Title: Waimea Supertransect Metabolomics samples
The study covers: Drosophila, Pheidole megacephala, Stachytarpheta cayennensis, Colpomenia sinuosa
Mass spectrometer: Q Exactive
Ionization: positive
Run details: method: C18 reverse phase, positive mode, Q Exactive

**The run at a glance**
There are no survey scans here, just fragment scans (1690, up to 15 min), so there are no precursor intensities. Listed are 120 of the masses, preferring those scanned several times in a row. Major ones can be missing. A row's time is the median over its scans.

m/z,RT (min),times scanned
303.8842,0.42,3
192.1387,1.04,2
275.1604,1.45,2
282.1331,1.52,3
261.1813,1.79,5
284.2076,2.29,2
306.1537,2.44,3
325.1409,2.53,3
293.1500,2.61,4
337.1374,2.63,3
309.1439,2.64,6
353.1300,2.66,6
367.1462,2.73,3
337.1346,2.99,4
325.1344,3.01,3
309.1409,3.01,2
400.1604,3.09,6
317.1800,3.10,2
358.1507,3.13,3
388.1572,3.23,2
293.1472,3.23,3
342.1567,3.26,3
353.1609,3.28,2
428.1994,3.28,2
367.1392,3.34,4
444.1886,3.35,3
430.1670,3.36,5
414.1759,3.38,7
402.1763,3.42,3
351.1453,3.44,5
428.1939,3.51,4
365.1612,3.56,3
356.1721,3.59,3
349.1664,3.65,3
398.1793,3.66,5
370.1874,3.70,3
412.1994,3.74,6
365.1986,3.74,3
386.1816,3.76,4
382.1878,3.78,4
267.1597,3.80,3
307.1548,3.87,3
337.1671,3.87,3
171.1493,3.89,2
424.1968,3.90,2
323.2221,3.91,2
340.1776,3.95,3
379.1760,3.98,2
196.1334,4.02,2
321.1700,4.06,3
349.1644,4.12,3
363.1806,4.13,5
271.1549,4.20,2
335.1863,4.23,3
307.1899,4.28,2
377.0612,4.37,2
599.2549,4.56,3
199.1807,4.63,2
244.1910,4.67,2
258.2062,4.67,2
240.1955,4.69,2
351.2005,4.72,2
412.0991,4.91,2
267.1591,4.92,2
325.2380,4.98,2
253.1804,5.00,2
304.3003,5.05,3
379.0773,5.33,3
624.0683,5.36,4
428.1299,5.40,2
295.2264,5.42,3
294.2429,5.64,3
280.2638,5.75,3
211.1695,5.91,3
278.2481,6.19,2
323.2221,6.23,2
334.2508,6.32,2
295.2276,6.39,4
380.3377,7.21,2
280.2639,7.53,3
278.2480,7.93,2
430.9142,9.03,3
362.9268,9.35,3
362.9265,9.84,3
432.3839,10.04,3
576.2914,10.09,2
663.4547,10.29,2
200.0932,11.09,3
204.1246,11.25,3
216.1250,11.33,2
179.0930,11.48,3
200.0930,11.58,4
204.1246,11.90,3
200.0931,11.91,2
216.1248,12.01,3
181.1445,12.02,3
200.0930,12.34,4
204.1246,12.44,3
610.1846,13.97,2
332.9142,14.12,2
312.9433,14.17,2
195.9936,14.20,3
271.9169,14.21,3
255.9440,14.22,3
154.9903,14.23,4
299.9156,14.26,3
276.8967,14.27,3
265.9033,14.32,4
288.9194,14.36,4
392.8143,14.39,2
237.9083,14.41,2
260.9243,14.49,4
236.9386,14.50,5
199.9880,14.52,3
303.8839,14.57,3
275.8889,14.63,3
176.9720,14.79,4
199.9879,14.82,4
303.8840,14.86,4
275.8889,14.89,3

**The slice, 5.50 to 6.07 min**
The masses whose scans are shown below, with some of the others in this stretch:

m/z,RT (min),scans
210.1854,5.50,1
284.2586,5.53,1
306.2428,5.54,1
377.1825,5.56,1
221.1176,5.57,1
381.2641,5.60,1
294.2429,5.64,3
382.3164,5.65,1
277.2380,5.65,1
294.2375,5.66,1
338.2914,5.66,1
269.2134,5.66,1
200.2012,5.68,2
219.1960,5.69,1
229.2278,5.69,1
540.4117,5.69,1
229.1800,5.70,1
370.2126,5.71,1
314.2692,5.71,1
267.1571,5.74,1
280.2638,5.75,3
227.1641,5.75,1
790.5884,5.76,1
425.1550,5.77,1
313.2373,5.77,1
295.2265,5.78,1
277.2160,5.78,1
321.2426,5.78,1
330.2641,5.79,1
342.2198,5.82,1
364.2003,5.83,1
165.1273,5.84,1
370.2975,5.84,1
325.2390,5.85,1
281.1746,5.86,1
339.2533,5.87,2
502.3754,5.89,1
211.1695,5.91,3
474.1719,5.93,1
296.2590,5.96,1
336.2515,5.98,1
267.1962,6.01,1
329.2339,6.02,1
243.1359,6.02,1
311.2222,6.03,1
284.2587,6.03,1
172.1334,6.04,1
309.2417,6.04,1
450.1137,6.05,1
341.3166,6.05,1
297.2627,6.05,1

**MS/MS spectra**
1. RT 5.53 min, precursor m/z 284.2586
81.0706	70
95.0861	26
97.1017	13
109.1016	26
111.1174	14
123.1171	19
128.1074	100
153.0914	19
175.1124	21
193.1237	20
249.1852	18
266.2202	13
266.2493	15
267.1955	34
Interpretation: Ion formula C17H34NO2+; adduct and structure open.
Peak formulas, by exact mass: 81.0706 C6H9+; 95.0861 C7H11+ (C10H23NO2 lost); 97.1017 C7H13+ (C10H21NO2 lost); 109.1016 C8H13+ (C9H21NO2 lost); 111.1174 C8H15+ (C9H19NO2 lost); 123.1171 C9H15+ (C8H19NO2 lost); 128.1074 C7H14NO+ (C10H20O lost); 153.0914 C9H13O2+; 266.2493 C17H32NO+ (H2O lost)

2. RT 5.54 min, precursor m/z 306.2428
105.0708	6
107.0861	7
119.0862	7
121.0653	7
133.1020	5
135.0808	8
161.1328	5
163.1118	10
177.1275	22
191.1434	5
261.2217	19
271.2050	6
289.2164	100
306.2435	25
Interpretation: Ion formula C19H32NO2+; adduct and structure open.
Peak formulas, by exact mass: 105.0708 C8H9+; 107.0861 C8H11+ (C11H21NO2 lost); 119.0862 C9H11+ (C10H21NO2 lost); 121.0653 C8H9O+ (C11H23NO lost); 133.1020 C10H13+ (C9H19NO2 lost); 135.0808 C9H11O+ (C10H21NO lost); 161.1328 C12H17+ (C7H15NO2 lost); 163.1118 C11H15O+ (C8H17NO lost); 177.1275 C12H17O+ (C7H15NO lost); 191.1434 C13H19O+ (C6H13NO lost); 261.2217 C18H29O+ (CH3NO lost); 289.2164 C19H29O2+ (NH3 lost); 306.2435 C19H32NO2+ (precursor)

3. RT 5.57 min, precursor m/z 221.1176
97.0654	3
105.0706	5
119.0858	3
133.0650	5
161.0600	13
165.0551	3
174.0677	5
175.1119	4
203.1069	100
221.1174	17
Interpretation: Likely formula C13H16O3 ([M+H]+, ion C13H17O3+).
Peak formulas, by exact mass: 105.0706 C8H9+ (C5H8O3 lost); 133.0650 C9H9O+ (C4H8O2 lost); 161.0600 C10H9O2+ (C3H8O lost); 175.1119 C12H15O+ (CH2O2 lost); 203.1069 C13H15O2+ (H2O lost); 221.1174 C13H17O3+ (precursor)

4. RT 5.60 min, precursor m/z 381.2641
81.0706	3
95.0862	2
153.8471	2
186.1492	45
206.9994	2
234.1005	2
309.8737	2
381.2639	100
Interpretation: Tentative composition C22H37O5+. This scan alone may not settle the call.

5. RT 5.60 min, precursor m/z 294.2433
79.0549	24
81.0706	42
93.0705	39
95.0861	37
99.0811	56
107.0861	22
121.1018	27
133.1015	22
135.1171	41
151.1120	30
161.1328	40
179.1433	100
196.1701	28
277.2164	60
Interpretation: Ion formula C18H32NO2+; adduct and structure open.
Peak formulas, by exact mass: 79.0549 C6H7+; 81.0706 C6H9+; 93.0705 C7H9+; 95.0861 C7H11+ (C11H21NO2 lost); 99.0811 C6H11O+ (C12H21NO lost); 107.0861 C8H11+ (C10H21NO2 lost); 121.1018 C9H13+ (C9H19NO2 lost); 133.1015 C10H13+ (C8H19NO2 lost); 135.1171 C10H15+ (C8H17NO2 lost); 151.1120 C10H15O+ (C8H17NO lost); 161.1328 C12H17+ (C6H15NO2 lost); 179.1433 C12H19O+ (C6H13NO lost); 196.1701 C12H22NO+ (C6H10O lost); 277.2164 C18H29O2+ (NH3 lost)

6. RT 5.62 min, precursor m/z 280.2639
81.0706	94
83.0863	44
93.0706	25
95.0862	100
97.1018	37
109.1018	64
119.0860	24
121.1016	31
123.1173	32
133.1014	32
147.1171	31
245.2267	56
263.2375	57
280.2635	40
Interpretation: Ion formula C18H34NO+; adduct and structure open. Likely class: Fatty Acyls.
Peak formulas, by exact mass: 81.0706 C6H9+ (C12H25NO lost); 83.0863 C6H11+ (C12H23NO lost); 93.0706 C7H9+ (C11H25NO lost); 95.0862 C7H11+ (C11H23NO lost); 97.1018 C7H13+ (C11H21NO lost); 109.1018 C8H13+ (C10H21NO lost); 119.0860 C9H11+; 121.1016 C9H13+ (C9H21NO lost); 123.1173 C9H15+ (C9H19NO lost); 133.1014 C10H13+; 147.1171 C11H15+; 245.2267 C18H29+ (H2O + NH3 lost); 263.2375 C18H31O+ (NH3 lost); 280.2635 C18H34NO+ (precursor)

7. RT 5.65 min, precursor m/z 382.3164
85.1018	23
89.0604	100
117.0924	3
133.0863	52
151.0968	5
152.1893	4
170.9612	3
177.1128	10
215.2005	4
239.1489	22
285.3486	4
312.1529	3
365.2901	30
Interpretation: Likely formula C19H40O6 ([M+NH4]+, ion C19H44NO6+). Likely class: Organooxygen compounds.
Peak formulas, by exact mass: 85.1018 C6H13+; 89.0604 C4H9O2+; 133.0863 C6H13O3+; 151.0968 C6H15O4+; 177.1128 C8H17O4+; 239.1489 C10H23O6+ (C9H21N lost); 365.2901 C19H41O6+ (NH3 lost)

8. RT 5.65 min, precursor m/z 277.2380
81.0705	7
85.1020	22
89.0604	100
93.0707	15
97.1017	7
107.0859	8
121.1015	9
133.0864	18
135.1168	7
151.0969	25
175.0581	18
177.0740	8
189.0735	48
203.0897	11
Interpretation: Likely formula C15H32O4 ([M+H]+, ion C15H33O4+).
Peak formulas, by exact mass: 81.0705 C6H9+; 85.1020 C6H13+ (C9H20O4 lost); 93.0707 C7H9+; 97.1017 C7H13+; 107.0859 C8H11+; 121.1015 C9H13+; 135.1168 C10H15+; 151.0969 C6H15O4+ (C9H18 lost)
Possible structures for C15H32O4 [M+H]+ (probability): 2-[2-(2-nonoxyethoxy)ethoxy]ethanol, CCCCCCCCCOCCOCCOCCO (0.17); not listed (0.83)

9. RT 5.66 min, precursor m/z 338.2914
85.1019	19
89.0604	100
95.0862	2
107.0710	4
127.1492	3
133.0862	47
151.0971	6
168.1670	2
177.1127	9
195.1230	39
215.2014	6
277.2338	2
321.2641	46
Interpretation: Likely formula C17H36O5 ([M+NH4]+, ion C17H40NO5+). Likely class: Organooxygen compounds.
Peak formulas, by exact mass: 85.1019 C6H13+; 151.0971 C6H15O4+ (C11H25NO lost); 195.1230 C8H19O5+ (C9H21N lost); 321.2641 C17H37O5+ (NH3 lost)
Possible structures for C17H36O5 [M+NH4]+ (probability): 2-[2-[2-(2-nonoxyethoxy)ethoxy]ethoxy]ethanol, CCCCCCCCCOCCOCCOCCOCCO (0.34); 2-[2-[2-[2-(7-methyloctoxy)ethoxy]ethoxy]ethoxy]ethanol, CC(C)CCCCCCOCCOCCOCCOCCO (0.06); not listed (0.60)

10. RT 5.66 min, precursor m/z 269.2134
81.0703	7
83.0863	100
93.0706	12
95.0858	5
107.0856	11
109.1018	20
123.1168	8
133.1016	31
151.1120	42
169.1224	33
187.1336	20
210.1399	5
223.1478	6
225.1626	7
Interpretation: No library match. No confident formula. By mass alone: 109.1018 C8H13+, 95.0858 C7H11+, 93.0706 C7H9+, 83.0863 C6H11+, 81.0703 C6H9+.

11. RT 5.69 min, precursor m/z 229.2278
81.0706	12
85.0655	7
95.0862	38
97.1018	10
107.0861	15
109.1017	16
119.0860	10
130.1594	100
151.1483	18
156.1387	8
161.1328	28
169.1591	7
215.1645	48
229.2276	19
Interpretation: Tentative composition C13H29N2O+. The call may need more than this one scan.
Peak formulas, by exact mass: 81.0706 C6H9+; 85.0655 C5H9O+ (C8H20N2 lost); 95.0862 C7H11+; 97.1018 C7H13+ (C6H16N2O lost); 107.0861 C8H11+; 109.1017 C8H13+; 119.0860 C9H11+; 130.1594 C8H20N+ (C5H9NO lost); 151.1483 C11H19+; 156.1387 C9H18NO+ (C4H11N lost); 169.1591 C11H21O+ (C2H8N2 lost); 229.2276 C13H29N2O+ (precursor)

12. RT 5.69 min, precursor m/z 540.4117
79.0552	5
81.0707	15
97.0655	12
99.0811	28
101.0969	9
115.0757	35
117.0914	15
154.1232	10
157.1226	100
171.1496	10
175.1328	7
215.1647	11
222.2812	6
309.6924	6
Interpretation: Likely formula C27H54O9 ([M+NH4]+, ion C27H58NO9+). Likely class: Organooxygen compounds.
Peak formulas, by exact mass: 79.0552 C6H7+; 81.0707 C6H9+; 97.0655 C6H9O+; 99.0811 C6H11O+; 101.0969 C6H13O+; 115.0757 C6H11O2+; 117.0914 C6H13O2+; 154.1232 C9H16NO+; 157.1226 C9H17O2+; 175.1328 C9H19O3+; 215.1647 C12H23O3+
Possible structures for C27H54O9 [M+NH4]+ (probability): C=CCOCC(C)OCC(C)OCC(C)OCC(C)OCC(C)OCC(C)OCC(C)OCC(C)O (in silico) (0.20); not listed (0.80)

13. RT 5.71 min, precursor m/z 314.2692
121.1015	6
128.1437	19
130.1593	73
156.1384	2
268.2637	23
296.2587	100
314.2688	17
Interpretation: Likely formula C18H35NO3 ([M+H]+, ion C18H36NO3+). Likely class: Fatty Acyls.
Peak formulas, by exact mass: 121.1015 C9H13+; 128.1437 C8H18N+ (C10H18O3 lost); 130.1593 C8H20N+ (C10H16O3 lost); 268.2637 C17H34NO+ (CH2O2 lost); 296.2587 C18H34NO2+ (H2O lost); 314.2688 C18H36NO3+ (precursor)
Possible structures for C18H35NO3 [M+H]+ (probability): CCCCN(CCCC)C(=O)CCCCCCCCC(=O)O (in silico) (0.16); 10-(octylamino)-10-oxodecanoic acid, CCCCCCCCNC(=O)CCCCCCCCC(=O)O (0.11); not listed (0.73)

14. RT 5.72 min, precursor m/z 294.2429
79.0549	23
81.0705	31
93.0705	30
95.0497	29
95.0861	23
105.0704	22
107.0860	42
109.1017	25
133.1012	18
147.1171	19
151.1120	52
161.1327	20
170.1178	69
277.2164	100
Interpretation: Ion formula C18H32NO2+; adduct and structure open.
Peak formulas, by exact mass: 79.0549 C6H7+; 81.0705 C6H9+; 93.0705 C7H9+; 95.0497 C6H7O+ (C12H25NO lost); 95.0861 C7H11+ (C11H21NO2 lost); 105.0704 C8H9+ (C10H23NO2 lost); 107.0860 C8H11+ (C10H21NO2 lost); 109.1017 C8H13+ (C10H19NO2 lost); 133.1012 C10H13+ (C8H19NO2 lost); 147.1171 C11H15+ (C7H17NO2 lost); 151.1120 C10H15O+ (C8H17NO lost); 161.1327 C12H17+ (C6H15NO2 lost); 170.1178 C9H16NO2+ (C9H16 lost); 277.2164 C18H29O2+ (NH3 lost)

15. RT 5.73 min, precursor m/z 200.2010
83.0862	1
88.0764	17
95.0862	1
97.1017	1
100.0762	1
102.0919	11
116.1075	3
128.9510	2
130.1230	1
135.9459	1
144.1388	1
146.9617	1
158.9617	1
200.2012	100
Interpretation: Likely formula C12H25NO ([M+H]+, ion C12H26NO+).
Peak formulas, by exact mass: 83.0862 C6H11+ (C6H15NO lost); 88.0764 C4H10NO+ (C8H16 lost); 95.0862 C7H11+; 100.0762 C5H10NO+ (C7H16 lost); 102.0919 C5H12NO+ (C7H14 lost); 116.1075 C6H14NO+ (C6H12 lost); 130.1230 C7H16NO+ (C5H10 lost); 200.2012 C12H26NO+ (precursor)
Possible structures for C12H25NO [M+H]+ (probability): Dodecanamide, CCCCCCCCCCCC(N)=O (0.44); N,N-Dimethyldecanamide, CCCCCCCCCC(=O)N(C)C (0.05); not listed (0.51)

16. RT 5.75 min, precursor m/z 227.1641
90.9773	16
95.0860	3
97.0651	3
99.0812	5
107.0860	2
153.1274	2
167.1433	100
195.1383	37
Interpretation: Likely formula C13H22O3 ([M+H]+, ion C13H23O3+). Likely class: Fatty Acyls.
Peak formulas, by exact mass: 99.0812 C6H11O+ (C7H12O2 lost); 167.1433 C11H19O+ (C2H4O2 lost); 195.1383 C12H19O2+ (CH4O lost)

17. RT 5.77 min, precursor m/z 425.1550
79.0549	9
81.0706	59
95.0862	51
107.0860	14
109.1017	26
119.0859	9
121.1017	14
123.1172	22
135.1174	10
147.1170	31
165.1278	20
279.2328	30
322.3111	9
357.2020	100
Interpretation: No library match. No confident formula. By mass alone: 147.1170 C11H15+, 135.1174 C10H15+, 123.1172 C9H15+, 121.1017 C9H13+, 119.0859 C9H11+, 109.1017 C8H13+, 107.0860 C8H11+, 95.0862 C7H11+, 81.0706 C6H9+, 79.0549 C6H7+.

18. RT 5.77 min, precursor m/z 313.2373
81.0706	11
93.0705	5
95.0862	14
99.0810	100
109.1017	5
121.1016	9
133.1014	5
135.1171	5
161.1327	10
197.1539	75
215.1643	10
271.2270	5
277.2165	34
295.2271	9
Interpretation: Ion formula C18H33O4+; adduct and structure open.
Peak formulas, by exact mass: 81.0706 C6H9+; 93.0705 C7H9+; 95.0862 C7H11+; 99.0810 C6H11O+; 109.1017 C8H13+; 121.1016 C9H13+ (C9H20O4 lost); 133.1014 C10H13+; 135.1171 C10H15+ (C8H18O4 lost); 161.1327 C12H17+; 197.1539 C12H21O2+ (C6H12O2 lost); 215.1643 C12H23O3+ (C6H10O lost); 271.2270 C16H31O3+ (C2H2O lost); 277.2165 C18H29O2+ (2 H2O lost); 295.2271 C18H31O3+ (H2O lost)

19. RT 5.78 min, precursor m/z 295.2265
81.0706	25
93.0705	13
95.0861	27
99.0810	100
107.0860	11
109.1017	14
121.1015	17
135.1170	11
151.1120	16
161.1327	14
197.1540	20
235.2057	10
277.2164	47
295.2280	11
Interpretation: Ion formula C18H31O3+; adduct and structure open.
Peak formulas, by exact mass: 81.0706 C6H9+; 93.0705 C7H9+; 95.0861 C7H11+; 99.0810 C6H11O+ (C12H20O2 lost); 107.0860 C8H11+ (C10H20O3 lost); 109.1017 C8H13+ (C10H18O3 lost); 121.1015 C9H13+ (C9H18O3 lost); 135.1170 C10H15+ (C8H16O3 lost); 151.1120 C10H15O+ (C8H16O2 lost); 161.1327 C12H17+ (C6H14O3 lost); 197.1540 C12H21O2+ (C6H10O lost); 235.2057 C16H27O+ (C2H4O2 lost); 277.2164 C18H29O2+ (H2O lost); 295.2280 C18H31O3+ (precursor)

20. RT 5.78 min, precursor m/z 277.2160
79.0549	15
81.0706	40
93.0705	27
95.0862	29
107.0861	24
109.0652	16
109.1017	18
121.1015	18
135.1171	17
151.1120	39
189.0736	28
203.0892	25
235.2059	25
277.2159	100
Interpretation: Ion formula C18H29O2+; adduct and structure open.
Peak formulas, by exact mass: 79.0549 C6H7+ (C12H22O2 lost); 81.0706 C6H9+ (C12H20O2 lost); 93.0705 C7H9+ (C11H20O2 lost); 95.0862 C7H11+ (C11H18O2 lost); 107.0861 C8H11+ (C10H18O2 lost); 109.0652 C7H9O+ (C11H20O lost); 109.1017 C8H13+ (C10H16O2 lost); 121.1015 C9H13+ (C9H16O2 lost); 135.1171 C10H15+ (C8H14O2 lost); 151.1120 C10H15O+ (C8H14O lost); 235.2059 C16H27O+ (C2H2O lost); 277.2159 C18H29O2+ (precursor)

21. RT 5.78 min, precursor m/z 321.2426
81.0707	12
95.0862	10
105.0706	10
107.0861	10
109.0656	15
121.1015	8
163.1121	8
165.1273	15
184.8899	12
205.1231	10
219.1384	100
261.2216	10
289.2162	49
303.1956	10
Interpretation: Ion formula C20H33O3+; adduct and structure open.
Peak formulas, by exact mass: 81.0707 C6H9+; 95.0862 C7H11+; 105.0706 C8H9+; 107.0861 C8H11+; 109.0656 C7H9O+; 121.1015 C9H13+; 163.1121 C11H15O+ (C9H18O2 lost); 165.1273 C11H17O+ (C9H16O2 lost); 205.1231 C13H17O2+ (C7H16O lost); 219.1384 C14H19O2+ (C6H14O lost); 261.2216 C18H29O+ (C2H4O2 lost); 289.2162 C19H29O2+ (CH4O lost)

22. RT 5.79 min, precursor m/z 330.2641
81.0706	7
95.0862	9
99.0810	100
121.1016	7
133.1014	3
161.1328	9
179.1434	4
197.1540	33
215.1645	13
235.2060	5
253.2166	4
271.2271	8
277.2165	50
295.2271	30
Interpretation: Ion formula C18H36NO4+; adduct and structure open.
Peak formulas, by exact mass: 81.0706 C6H9+; 95.0862 C7H11+; 99.0810 C6H11O+; 121.1016 C9H13+; 161.1328 C12H17+; 197.1540 C12H21O2+ (C6H15NO2 lost); 215.1645 C12H23O3+ (C6H13NO lost); 235.2060 C16H27O+; 253.2166 C16H29O2+ (C2H7NO2 lost); 271.2271 C16H31O3+ (C2H5NO lost); 277.2165 C18H29O2+ (2 H2O + NH3 lost); 295.2271 C18H31O3+ (H2O + NH3 lost)

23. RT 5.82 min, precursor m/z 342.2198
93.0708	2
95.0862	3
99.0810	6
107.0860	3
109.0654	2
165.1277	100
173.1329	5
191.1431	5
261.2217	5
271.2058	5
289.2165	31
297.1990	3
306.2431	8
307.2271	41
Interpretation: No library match. Ranked ion formulas (unconfirmed): C17H32N3O2S+, score 0.21. By mass alone: 99.0810 C6H11O+.

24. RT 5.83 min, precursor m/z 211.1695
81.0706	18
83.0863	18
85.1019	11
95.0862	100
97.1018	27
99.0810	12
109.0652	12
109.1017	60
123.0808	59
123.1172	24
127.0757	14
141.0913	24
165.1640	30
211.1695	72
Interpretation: Likely formula C13H22O2 ([M+H]+, ion C13H23O2+).
Peak formulas, by exact mass: 81.0706 C6H9+ (C7H14O2 lost); 83.0863 C6H11+ (C7H12O2 lost); 85.1019 C6H13+ (C7H10O2 lost); 95.0862 C7H11+ (C6H12O2 lost); 97.1018 C7H13+ (C6H10O2 lost); 99.0810 C6H11O+ (C7H12O lost); 109.0652 C7H9O+ (C6H14O lost); 109.1017 C8H13+ (C5H10O2 lost); 123.0808 C8H11O+ (C5H12O lost); 123.1172 C9H15+ (C4H8O2 lost); 127.0757 C7H11O2+ (C6H12 lost); 141.0913 C8H13O2+ (C5H10 lost); 165.1640 C12H21+ (CH2O2 lost); 211.1695 C13H23O2+ (precursor)

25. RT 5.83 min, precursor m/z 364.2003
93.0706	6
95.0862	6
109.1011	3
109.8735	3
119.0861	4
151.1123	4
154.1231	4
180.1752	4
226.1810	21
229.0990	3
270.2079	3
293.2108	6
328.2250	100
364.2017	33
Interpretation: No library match. No confident formula. Mass differences fit HCl to 328.2250. By mass alone: 95.0862 C7H11+, 93.0706 C7H9+.

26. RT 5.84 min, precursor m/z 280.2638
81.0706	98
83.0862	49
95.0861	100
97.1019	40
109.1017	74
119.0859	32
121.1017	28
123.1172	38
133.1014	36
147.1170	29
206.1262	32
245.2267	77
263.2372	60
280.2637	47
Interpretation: Ion formula C18H34NO+; adduct and structure open.
Peak formulas, by exact mass: 81.0706 C6H9+ (C12H25NO lost); 83.0862 C6H11+ (C12H23NO lost); 95.0861 C7H11+ (C11H23NO lost); 97.1019 C7H13+ (C11H21NO lost); 109.1017 C8H13+ (C10H21NO lost); 119.0859 C9H11+; 121.1017 C9H13+ (C9H21NO lost); 123.1172 C9H15+ (C9H19NO lost); 133.1014 C10H13+; 147.1170 C11H15+; 245.2267 C18H29+ (H2O + NH3 lost); 263.2372 C18H31O+ (NH3 lost); 280.2637 C18H34NO+ (precursor)

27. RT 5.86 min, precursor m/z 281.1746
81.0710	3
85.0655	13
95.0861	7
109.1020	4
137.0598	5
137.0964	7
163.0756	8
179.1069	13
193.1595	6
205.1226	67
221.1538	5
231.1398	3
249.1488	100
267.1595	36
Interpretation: Likely formula C16H24O4 ([M+H]+, ion C16H25O4+).
Peak formulas, by exact mass: 85.0655 C5H9O+ (C11H16O3 lost); 95.0861 C7H11+ (C9H14O4 lost); 109.1020 C8H13+ (C8H12O4 lost); 137.0598 C8H9O2+ (C8H16O2 lost); 137.0964 C9H13O+ (C7H12O3 lost); 163.0756 C10H11O2+ (C6H14O2 lost); 179.1069 C11H15O2+ (C5H10O2 lost); 193.1595 C13H21O+ (C3H4O3 lost); 205.1226 C13H17O2+ (C3H8O2 lost); 221.1538 C14H21O2+ (C2H4O2 lost); 249.1488 C15H21O3+ (CH4O lost); 267.1595 C15H23O4+ (CH2 lost)

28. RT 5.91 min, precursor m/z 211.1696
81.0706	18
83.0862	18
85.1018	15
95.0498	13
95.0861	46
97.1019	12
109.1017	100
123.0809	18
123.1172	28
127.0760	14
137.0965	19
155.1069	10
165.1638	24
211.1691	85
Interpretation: Likely formula C13H22O2 ([M+H]+, ion C13H23O2+).
Peak formulas, by exact mass: 81.0706 C6H9+ (C7H14O2 lost); 83.0862 C6H11+ (C7H12O2 lost); 85.1018 C6H13+ (C7H10O2 lost); 95.0498 C6H7O+ (C7H16O lost); 95.0861 C7H11+ (C6H12O2 lost); 97.1019 C7H13+ (C6H10O2 lost); 109.1017 C8H13+ (C5H10O2 lost); 123.0809 C8H11O+ (C5H12O lost); 123.1172 C9H15+ (C4H8O2 lost); 127.0760 C7H11O2+ (C6H12 lost); 137.0965 C9H13O+ (C4H10O lost); 155.1069 C9H15O2+ (C4H8 lost); 165.1638 C12H21+ (CH2O2 lost); 211.1691 C13H23O2+ (precursor)

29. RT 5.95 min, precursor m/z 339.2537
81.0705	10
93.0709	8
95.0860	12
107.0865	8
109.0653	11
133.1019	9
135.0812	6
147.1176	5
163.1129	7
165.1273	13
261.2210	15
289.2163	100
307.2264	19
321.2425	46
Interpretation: Ion formula C20H35O4+; adduct and structure open.
Peak formulas, by exact mass: 81.0705 C6H9+; 93.0709 C7H9+; 95.0860 C7H11+; 107.0865 C8H11+; 109.0653 C7H9O+; 133.1019 C10H13+; 135.0812 C9H11O+; 147.1176 C11H15+ (C9H20O4 lost); 163.1129 C11H15O+ (C9H20O3 lost); 165.1273 C11H17O+ (C9H18O3 lost); 289.2163 C19H29O2+; 321.2425 C20H33O3+ (H2O lost)

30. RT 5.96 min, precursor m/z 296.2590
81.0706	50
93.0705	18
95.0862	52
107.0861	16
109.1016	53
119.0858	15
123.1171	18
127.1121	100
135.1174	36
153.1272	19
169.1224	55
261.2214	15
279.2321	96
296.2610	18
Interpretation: Ion formula C18H34NO2+; adduct and structure open.
Peak formulas, by exact mass: 81.0706 C6H9+; 93.0705 C7H9+; 95.0862 C7H11+; 107.0861 C8H11+ (C10H23NO2 lost); 109.1016 C8H13+ (C10H21NO2 lost); 119.0858 C9H11+; 123.1171 C9H15+ (C9H19NO2 lost); 127.1121 C8H15O+ (C10H19NO lost); 135.1174 C10H15+ (C8H19NO2 lost); 153.1272 C10H17O+ (C8H17NO lost); 169.1224 C10H17O2+ (C8H17N lost); 261.2214 C18H29O+ (H2O + NH3 lost); 279.2321 C18H31O2+ (NH3 lost); 296.2610 C18H34NO2+ (precursor)

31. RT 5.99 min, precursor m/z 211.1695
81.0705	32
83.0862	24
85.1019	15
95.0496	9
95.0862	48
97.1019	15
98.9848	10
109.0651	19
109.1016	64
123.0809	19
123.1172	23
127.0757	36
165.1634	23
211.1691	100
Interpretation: Likely formula C13H22O2 ([M+H]+, ion C13H23O2+).
Peak formulas, by exact mass: 81.0705 C6H9+ (C7H14O2 lost); 83.0862 C6H11+ (C7H12O2 lost); 85.1019 C6H13+ (C7H10O2 lost); 95.0496 C6H7O+ (C7H16O lost); 95.0862 C7H11+ (C6H12O2 lost); 97.1019 C7H13+ (C6H10O2 lost); 109.0651 C7H9O+ (C6H14O lost); 109.1016 C8H13+ (C5H10O2 lost); 123.0809 C8H11O+ (C5H12O lost); 123.1172 C9H15+ (C4H8O2 lost); 127.0757 C7H11O2+ (C6H12 lost); 211.1691 C13H23O2+ (precursor)

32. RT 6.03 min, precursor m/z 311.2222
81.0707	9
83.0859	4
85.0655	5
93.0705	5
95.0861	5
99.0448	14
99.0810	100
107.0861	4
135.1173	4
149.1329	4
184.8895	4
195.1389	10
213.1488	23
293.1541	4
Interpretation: Ion formula C18H31O4+; adduct and structure open.
Peak formulas, by exact mass: 81.0707 C6H9+; 85.0655 C5H9O+; 93.0705 C7H9+; 95.0861 C7H11+; 99.0448 C5H7O2+; 99.0810 C6H11O+; 149.1329 C11H17+ (C7H14O4 lost); 195.1389 C12H19O2+ (C6H12O2 lost); 213.1488 C12H21O3+ (C6H10O lost)

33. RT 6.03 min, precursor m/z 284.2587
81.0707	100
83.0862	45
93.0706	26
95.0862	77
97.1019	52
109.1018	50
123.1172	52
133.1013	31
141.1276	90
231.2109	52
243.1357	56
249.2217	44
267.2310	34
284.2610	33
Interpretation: Ion formula C17H34NO2+; adduct and structure open.
Peak formulas, by exact mass: 81.0707 C6H9+; 83.0862 C6H11+; 93.0706 C7H9+; 95.0862 C7H11+ (C10H23NO2 lost); 97.1019 C7H13+ (C10H21NO2 lost); 109.1018 C8H13+ (C9H21NO2 lost); 123.1172 C9H15+ (C8H19NO2 lost); 133.1013 C10H13+; 141.1276 C9H17O+ (C8H17NO lost); 231.2109 C17H27+ (2 H2O + NH3 lost); 249.2217 C17H29O+ (H2O + NH3 lost); 284.2610 C17H34NO2+ (precursor)

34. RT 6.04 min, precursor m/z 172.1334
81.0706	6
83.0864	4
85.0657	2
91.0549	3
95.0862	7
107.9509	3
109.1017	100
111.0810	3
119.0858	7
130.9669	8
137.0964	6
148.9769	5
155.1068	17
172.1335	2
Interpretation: Likely formula C9H14O2 ([M+NH4]+, ion C9H18NO2+).
Peak formulas, by exact mass: 81.0706 C6H9+ (C3H9NO2 lost); 83.0864 C6H11+ (C3H7NO2 lost); 95.0862 C7H11+ (C2H7NO2 lost); 109.1017 C8H13+ (CH5NO2 lost); 119.0858 C9H11+ (2 H2O + NH3 lost); 137.0964 C9H13O+ (H2O + NH3 lost); 155.1068 C9H15O2+ (NH3 lost); 172.1335 C9H18NO2+ (precursor)

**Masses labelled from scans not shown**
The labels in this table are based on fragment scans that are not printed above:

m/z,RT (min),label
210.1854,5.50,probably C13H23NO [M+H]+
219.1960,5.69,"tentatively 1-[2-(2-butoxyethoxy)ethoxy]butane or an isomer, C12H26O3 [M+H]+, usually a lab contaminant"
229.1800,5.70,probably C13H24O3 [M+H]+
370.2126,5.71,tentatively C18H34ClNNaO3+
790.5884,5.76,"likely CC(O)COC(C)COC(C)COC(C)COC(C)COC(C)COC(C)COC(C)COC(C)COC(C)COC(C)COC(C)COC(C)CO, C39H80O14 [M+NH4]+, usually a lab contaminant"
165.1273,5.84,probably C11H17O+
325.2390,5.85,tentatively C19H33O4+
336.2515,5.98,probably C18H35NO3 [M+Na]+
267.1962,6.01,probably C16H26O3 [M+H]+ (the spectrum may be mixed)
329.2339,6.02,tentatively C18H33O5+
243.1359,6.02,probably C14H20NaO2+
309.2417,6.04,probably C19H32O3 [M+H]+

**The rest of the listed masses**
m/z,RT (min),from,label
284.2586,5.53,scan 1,C17H34NO2+
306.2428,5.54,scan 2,C19H32NO2+
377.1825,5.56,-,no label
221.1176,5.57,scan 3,probably C13H16O3 [M+H]+
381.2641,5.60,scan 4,tentatively C22H37O5+
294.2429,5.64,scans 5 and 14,C18H32NO2+
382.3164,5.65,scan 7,probably C19H40O6 [M+NH4]+
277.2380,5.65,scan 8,probably C15H32O4 [M+H]+
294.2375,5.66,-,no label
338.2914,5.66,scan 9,probably C17H36O5 [M+NH4]+
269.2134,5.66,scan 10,no label
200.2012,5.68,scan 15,probably C12H25NO [M+H]+
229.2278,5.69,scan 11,tentatively C13H29N2O+
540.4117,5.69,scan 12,probably C27H54O9 [M+NH4]+
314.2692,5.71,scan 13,probably C18H35NO3 [M+H]+
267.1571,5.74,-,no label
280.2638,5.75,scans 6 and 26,C18H34NO+
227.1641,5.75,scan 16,probably C13H22O3 [M+H]+
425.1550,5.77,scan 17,no label
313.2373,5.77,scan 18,C18H33O4+
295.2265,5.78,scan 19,C18H31O3+
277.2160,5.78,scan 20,C18H29O2+
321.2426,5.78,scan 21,C20H33O3+
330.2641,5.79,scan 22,C18H36NO4+
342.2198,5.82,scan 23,no label
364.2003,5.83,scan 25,no label
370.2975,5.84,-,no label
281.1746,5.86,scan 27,probably C16H24O4 [M+H]+
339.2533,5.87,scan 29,C20H35O4+
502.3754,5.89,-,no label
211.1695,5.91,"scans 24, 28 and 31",probably C13H22O2 [M+H]+
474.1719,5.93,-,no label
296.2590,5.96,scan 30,C18H34NO2+
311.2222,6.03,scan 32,C18H31O4+
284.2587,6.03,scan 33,C17H34NO2+
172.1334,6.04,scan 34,probably C9H14O2 [M+NH4]+
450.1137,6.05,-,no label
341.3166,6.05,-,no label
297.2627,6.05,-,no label